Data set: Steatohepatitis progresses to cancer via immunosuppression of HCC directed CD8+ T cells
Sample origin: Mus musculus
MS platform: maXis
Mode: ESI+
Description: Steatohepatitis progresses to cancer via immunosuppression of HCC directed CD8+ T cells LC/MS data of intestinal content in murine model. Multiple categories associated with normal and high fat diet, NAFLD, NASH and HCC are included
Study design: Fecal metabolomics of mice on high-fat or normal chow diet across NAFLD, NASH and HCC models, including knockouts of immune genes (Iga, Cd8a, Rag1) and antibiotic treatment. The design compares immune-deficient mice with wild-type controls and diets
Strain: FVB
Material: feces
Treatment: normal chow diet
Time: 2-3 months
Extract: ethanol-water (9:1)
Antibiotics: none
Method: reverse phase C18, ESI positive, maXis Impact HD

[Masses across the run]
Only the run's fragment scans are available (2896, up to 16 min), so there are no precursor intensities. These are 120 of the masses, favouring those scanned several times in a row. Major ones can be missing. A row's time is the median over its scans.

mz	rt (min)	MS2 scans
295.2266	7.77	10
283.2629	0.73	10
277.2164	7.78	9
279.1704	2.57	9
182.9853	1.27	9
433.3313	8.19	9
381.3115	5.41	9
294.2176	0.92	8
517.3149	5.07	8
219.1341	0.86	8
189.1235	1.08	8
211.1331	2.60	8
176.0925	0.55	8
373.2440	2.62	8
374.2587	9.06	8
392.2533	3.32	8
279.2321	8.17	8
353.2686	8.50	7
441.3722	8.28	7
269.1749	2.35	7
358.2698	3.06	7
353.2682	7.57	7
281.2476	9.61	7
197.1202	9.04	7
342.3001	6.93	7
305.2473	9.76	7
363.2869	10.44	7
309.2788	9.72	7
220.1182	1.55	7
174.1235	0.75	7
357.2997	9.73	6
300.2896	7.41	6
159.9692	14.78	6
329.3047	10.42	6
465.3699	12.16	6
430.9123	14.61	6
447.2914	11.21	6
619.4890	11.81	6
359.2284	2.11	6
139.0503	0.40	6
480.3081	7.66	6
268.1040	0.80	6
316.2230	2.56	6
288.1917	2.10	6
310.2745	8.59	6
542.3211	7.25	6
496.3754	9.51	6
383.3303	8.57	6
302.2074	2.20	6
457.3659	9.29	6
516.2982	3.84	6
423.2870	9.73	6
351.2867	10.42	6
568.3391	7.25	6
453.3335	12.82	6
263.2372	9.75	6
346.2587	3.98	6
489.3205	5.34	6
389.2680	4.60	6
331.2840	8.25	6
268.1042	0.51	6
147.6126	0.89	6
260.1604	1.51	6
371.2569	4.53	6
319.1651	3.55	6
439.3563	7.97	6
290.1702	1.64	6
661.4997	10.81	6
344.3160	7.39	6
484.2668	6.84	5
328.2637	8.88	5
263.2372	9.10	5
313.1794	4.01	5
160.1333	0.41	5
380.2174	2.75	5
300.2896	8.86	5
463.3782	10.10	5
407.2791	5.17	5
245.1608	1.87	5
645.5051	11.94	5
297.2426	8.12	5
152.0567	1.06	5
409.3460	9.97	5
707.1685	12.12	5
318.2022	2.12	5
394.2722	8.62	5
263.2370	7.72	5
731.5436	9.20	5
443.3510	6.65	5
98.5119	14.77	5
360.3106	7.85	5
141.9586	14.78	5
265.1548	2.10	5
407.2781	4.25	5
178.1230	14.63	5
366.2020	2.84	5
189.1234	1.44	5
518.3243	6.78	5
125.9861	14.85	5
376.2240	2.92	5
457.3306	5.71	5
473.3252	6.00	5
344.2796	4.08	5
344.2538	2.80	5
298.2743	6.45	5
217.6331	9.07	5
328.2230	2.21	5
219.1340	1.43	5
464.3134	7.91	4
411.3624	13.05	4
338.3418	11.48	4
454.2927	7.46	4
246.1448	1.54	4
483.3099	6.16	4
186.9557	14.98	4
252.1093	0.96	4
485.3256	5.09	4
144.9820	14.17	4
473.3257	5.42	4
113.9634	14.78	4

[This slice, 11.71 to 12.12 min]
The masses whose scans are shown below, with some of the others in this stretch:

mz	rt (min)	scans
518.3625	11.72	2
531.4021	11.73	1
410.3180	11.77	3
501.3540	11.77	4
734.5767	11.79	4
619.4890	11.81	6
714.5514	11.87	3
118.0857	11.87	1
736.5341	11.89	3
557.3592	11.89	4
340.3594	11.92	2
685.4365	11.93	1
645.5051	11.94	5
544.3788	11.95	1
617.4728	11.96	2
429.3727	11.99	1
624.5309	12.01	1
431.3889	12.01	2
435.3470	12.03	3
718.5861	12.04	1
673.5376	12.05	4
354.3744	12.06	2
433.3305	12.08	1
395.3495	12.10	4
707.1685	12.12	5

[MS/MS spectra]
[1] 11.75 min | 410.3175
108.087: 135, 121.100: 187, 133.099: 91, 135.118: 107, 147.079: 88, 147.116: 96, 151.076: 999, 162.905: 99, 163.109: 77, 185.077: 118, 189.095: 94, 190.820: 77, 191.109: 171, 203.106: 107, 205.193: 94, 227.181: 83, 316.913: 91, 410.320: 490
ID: By mass alone: 151.076 C9H11O2+, 147.116 C11H15+. No confident formula. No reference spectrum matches.

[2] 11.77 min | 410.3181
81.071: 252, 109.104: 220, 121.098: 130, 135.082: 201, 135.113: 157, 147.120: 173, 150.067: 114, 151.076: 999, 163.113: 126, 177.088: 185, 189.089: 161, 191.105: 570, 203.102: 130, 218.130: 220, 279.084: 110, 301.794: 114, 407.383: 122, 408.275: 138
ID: By mass alone: 151.076 C9H11O2+. No confident formula. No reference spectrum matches.

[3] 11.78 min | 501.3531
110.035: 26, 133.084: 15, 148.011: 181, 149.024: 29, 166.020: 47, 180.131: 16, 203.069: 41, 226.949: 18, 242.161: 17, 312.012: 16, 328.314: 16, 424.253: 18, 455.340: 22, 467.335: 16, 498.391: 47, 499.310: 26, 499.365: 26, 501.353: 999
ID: Ion formula probably C29H50NaO5+. This ion alone may not settle the call.

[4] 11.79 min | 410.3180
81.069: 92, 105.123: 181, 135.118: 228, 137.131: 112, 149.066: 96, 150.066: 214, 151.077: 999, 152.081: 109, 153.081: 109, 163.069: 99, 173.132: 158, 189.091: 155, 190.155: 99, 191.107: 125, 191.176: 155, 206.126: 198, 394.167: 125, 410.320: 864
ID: By mass alone: 173.132 C13H17+, 135.118 C10H15+, 81.069 C6H9+. No confident formula. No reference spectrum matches.

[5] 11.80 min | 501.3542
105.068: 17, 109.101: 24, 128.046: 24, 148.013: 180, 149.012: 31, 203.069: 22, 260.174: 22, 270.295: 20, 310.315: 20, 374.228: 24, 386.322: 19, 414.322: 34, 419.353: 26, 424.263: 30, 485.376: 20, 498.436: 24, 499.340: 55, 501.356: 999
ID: C29H50NaO5+; most likely C29H50O5 as [M+Na]+. No structure assigned. This ion alone may not settle the call.
Assigned peaks:
501.356 C29H50NaO5+ precursor
419.353 C27H47O3+ (C2H3NaO2 lost)
203.069 C12H11O3+
148.013 C6H5NaO3+•
109.101 C8H13+

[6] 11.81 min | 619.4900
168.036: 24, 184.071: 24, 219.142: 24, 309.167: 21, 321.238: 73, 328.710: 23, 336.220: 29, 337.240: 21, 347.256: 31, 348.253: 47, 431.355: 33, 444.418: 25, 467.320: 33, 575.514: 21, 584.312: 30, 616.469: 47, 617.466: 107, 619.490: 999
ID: Ion formula probably C38H67O6+. A better scan would help confirm this.

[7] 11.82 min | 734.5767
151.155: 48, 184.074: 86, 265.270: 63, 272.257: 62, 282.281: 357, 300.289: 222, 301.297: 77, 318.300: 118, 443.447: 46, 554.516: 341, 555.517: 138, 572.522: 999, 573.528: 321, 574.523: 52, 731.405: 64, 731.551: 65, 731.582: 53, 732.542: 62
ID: C40H80NO10+; most likely C40H79NO10 as [M+H]+. No structure assigned. A better scan would help confirm this.
Assigned peaks:
572.522 C34H70NO5+ (C6H10O5 lost)
554.516 C34H68NO4+ (C6H12O6 lost)
443.447 C28H59O3+
318.300 C18H40NO3+
300.289 C18H38NO2+
272.257 C16H34NO2+

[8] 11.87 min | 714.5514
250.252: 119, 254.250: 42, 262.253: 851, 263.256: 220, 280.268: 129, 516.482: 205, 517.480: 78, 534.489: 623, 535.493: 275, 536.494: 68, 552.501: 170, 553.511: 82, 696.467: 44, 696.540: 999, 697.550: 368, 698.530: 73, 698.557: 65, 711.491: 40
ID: Tentatively the lipid HexCer 34:2;O3 (C40H75NO9, [M+H]+).
Assigned peaks:
697.550 C40H75NO8+•
696.540 C40H74NO8+ (H2O lost)
552.501 C34H66NO4+ (C6H10O5 lost)
534.489 C34H64NO3+ (C6H12O6 lost)
517.480 C31H65O5+ (C9H11NO4 lost)
262.253 C18H32N+
250.252 C17H32N+

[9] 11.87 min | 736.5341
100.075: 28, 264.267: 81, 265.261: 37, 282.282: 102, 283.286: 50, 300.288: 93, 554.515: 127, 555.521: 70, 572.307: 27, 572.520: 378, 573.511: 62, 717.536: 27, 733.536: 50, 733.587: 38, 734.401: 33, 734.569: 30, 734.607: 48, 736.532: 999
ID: Elutes with scan 8, and the two masses fit one molecule, C40H75NO9, as [M+H]+ there and [M+Na]+ here. So this ion is probably C40H75NNaO9+.

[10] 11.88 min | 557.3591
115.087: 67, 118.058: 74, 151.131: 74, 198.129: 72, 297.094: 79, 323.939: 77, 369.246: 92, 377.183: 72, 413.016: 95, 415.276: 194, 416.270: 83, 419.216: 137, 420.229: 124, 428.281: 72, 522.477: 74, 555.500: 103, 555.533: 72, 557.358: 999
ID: By mass alone: 115.087 C5H11N2O+. No confident formula. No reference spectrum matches.

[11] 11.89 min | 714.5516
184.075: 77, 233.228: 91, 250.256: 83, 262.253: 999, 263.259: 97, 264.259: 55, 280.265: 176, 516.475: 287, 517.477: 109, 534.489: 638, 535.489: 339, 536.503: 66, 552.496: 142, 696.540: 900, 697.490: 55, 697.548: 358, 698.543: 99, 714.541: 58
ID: C40H76NO9+; most likely C40H75NO9 as [M+H]+. No structure assigned.
Assigned peaks:
697.548 C40H75NO8+•
696.540 C40H74NO8+ (H2O lost)
552.496 C34H66NO4+ (C6H10O5 lost)
536.503 C34H66NO3+ (C6H10O6 lost)
535.489 C38H63O+
534.489 C34H64NO3+ (C6H12O6 lost)
516.475 C34H62NO2+ (C6H14O7 lost)
280.265 C18H34NO+
262.253 C18H32N+
184.075 C12H10NO+

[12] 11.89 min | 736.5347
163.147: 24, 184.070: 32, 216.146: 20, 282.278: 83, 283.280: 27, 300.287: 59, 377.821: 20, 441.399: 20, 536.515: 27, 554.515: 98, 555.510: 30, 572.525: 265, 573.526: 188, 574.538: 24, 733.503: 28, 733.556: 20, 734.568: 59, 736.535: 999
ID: Appears at about the same time as scan 8, and together they fit one molecule, C40H75NO9, as [M+H]+ there and [M+Na]+ here. Going by this scan only: Ion formula probably C42H74NO9+. A better scan would help confirm this.
Assigned peaks:
736.535 C42H74NO9+ precursor
573.526 C38H69O3+ (C4H5NO6 lost)
572.525 C34H70NO5+ (C8H4O4 lost)
555.510 C38H67O2+ (C4H7NO7 lost)
554.515 C34H68NO4+ (C8H6O5 lost)
282.278 C18H36NO+

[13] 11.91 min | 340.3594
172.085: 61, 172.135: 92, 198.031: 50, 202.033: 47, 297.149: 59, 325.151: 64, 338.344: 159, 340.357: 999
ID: Ion formula probably C22H46NO+. A better scan would help confirm this.

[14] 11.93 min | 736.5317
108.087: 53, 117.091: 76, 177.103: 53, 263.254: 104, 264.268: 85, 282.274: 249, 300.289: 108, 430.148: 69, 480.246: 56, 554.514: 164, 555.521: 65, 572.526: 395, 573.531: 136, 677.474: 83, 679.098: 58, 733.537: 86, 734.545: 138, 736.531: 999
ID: Appears at about the same time as scan 8, and the two masses fit one molecule, C40H75NO9, as [M+H]+ there and [M+Na]+ here. Going by this scan only: Ion formula probably C42H74NO9+. A better scan would help confirm this.

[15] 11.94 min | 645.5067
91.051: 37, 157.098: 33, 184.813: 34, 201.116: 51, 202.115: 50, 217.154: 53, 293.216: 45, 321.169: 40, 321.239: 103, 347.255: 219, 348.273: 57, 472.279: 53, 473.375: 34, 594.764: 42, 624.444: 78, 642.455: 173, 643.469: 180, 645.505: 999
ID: Ion formula probably C38H70NaO6+. A better scan would help confirm this.

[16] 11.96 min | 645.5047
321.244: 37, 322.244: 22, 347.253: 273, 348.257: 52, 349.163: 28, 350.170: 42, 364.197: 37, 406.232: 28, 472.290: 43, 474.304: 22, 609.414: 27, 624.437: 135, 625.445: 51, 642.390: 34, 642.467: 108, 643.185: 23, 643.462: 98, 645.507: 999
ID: Ion formula probably C38H70NaO6+. A better scan would help confirm this.

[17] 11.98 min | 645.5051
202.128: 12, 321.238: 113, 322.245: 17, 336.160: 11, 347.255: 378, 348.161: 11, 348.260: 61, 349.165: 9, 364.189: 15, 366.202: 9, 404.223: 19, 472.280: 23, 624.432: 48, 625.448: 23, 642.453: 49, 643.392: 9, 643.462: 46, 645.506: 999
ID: Ion formula probably C38H70NaO6+.
Chance of each structure for C38H70O6 [M+Na]+:
CCCCCCCCC1OC1CCCCCCCC(=O)OCCOC(=O)CCCCCCCC1OC1CCCCCCCC 16%
CCCCCCC(O)CC=CCCCCCCCC(=O)OCCOC(=O)CCCCCCCC=CCC(O)CCCCCC 14%
not listed 70%
Assigned peaks:
645.506 C38H70NaO6+ precursor
347.255 C20H36NaO3+

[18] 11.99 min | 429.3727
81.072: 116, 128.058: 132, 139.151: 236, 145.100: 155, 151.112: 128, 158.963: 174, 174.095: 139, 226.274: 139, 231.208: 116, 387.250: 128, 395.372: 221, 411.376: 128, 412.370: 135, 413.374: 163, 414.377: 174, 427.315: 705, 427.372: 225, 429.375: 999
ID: Ion formula probably C29H49O2+. Some main peaks are unassigned, so the spectrum may be mixed.

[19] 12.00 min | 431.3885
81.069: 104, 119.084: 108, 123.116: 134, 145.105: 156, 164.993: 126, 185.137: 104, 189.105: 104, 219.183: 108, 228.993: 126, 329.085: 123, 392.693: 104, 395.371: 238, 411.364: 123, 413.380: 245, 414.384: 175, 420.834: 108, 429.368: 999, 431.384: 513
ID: Precursor loses H2O to 413.380. No confident formula. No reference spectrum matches.

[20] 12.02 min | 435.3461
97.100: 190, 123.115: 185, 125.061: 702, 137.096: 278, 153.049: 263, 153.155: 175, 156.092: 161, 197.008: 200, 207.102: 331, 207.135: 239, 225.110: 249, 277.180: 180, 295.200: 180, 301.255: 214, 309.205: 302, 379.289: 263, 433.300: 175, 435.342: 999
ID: No confident formula. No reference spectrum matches.

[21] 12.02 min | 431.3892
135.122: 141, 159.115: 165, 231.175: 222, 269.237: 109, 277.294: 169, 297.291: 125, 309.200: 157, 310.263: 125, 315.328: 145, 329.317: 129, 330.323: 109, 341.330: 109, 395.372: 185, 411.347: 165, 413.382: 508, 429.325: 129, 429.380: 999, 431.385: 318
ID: Ion formula probably C29H51O2+. A better scan would help confirm this. Some main peaks are unassigned, so the spectrum may be mixed.

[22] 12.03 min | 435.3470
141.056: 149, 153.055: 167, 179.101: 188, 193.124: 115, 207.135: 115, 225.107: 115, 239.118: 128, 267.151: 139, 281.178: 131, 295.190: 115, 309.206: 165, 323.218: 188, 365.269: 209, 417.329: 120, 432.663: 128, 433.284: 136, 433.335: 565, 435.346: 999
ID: Ion formula probably C27H47O4+. A better scan would help confirm this.

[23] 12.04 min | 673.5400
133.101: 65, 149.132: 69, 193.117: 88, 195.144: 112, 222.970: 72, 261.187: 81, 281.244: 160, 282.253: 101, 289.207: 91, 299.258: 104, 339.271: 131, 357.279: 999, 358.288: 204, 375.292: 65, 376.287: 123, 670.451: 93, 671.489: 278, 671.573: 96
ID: [M+H]+ of C42H72O6; a weak lead is CCCCCCCCC=CCCCCCCCC(=O)OC1CCC2(C)C(C1)CC(O)C1C2CC(O)C2(C)C(C(C)CCC(=O)O)CCC12 or something close to it.
Assigned peaks:
358.288 C24H38O2+•
357.279 C24H37O2+
299.258 C18H35O3+
149.132 C11H17+
133.101 C10H13+

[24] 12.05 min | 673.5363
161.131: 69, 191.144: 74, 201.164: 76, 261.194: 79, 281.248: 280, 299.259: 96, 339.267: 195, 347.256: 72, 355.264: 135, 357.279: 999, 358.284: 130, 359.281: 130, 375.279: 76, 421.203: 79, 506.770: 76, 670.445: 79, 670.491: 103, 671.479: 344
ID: [M+H]+ of C42H72O6; a weak lead is CCCCCCCCC=CCCCCCCCC(=O)OC1CCC2(C)C(C1)CC(O)C1C2CC(O)C2(C)C(C(C)CCC(=O)O)CCC12 or something close to it. A better scan would help confirm this.
Assigned peaks:
357.279 C24H37O2+
355.264 C24H35O2+
347.256 C22H35O3+
339.267 C24H35O+
299.259 C18H35O3+
281.248 C18H33O2+
201.164 C15H21+
191.144 C13H19O+

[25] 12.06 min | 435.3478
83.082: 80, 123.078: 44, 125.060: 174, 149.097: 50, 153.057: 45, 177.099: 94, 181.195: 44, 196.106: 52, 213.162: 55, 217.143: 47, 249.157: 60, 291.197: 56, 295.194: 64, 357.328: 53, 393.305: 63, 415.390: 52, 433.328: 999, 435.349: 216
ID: Ion formula probably C27H47O4+. A better scan would help confirm this.

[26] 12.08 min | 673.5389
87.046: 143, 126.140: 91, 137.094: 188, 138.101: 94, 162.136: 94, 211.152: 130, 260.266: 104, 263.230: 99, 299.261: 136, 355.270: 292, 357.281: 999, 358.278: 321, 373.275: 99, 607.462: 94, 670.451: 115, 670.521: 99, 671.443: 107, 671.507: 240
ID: [M+H]+ of C42H72O6; probably CCCCCCCCC=CCCCCCCCC(=O)OC1CCC2(C)C(C1)CC(O)C1C2CC(O)C2(C)C(C(C)CCC(=O)O)CCC12 or a near isomer.

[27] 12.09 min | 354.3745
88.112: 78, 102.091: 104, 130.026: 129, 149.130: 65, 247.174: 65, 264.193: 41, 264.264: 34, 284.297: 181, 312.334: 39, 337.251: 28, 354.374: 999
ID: Ion formula probably C23H48NO+. A better scan would help confirm this.

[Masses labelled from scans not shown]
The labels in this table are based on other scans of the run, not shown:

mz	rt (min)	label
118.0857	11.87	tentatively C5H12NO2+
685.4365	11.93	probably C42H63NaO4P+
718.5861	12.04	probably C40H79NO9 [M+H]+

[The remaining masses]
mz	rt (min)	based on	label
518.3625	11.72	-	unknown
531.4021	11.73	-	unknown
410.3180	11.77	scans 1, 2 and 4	unknown
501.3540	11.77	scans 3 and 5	probably C29H50O5 [M+Na]+
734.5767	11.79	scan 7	probably C40H79NO10 [M+H]+
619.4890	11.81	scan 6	tentatively C38H67O6+
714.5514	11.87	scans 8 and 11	tentatively HexCer 34:2;O3, C40H75NO9 [M+H]+
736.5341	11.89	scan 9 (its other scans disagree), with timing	probably [M+Na]+ of the molecule that gives 714.5514 (tentatively HexCer 34:2;O3)
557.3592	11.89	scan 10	unknown
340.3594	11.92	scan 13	tentatively C22H46NO+
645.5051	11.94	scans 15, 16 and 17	tentatively C38H70NaO6+
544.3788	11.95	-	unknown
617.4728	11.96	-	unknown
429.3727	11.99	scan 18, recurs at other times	tentatively C29H49O2+ (the spectrum may be mixed) (perhaps background, or a peak's tail)
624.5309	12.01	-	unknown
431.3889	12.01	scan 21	tentatively C29H51O2+ (the spectrum may be mixed)
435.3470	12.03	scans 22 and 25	tentatively C27H47O4+
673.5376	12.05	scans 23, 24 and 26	likely CCCCCCCCC=CCCCCCCCC(=O)OC1CCC2(C)C(C1)CC(O)C1C2CC(O)C2(C)C(C(C)CCC(=O)O)CCC12 or an isomer, C42H72O6 [M+H]+
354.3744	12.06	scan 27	tentatively C23H48NO+
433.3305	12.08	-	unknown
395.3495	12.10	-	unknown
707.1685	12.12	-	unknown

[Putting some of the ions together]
- At 11.87 min, 2 masses probably come from one molecule, tentatively HexCer 34:2;O3 (C40H75NO9): 714.5514 [M+H]+ and 736.5341 [M+Na]+.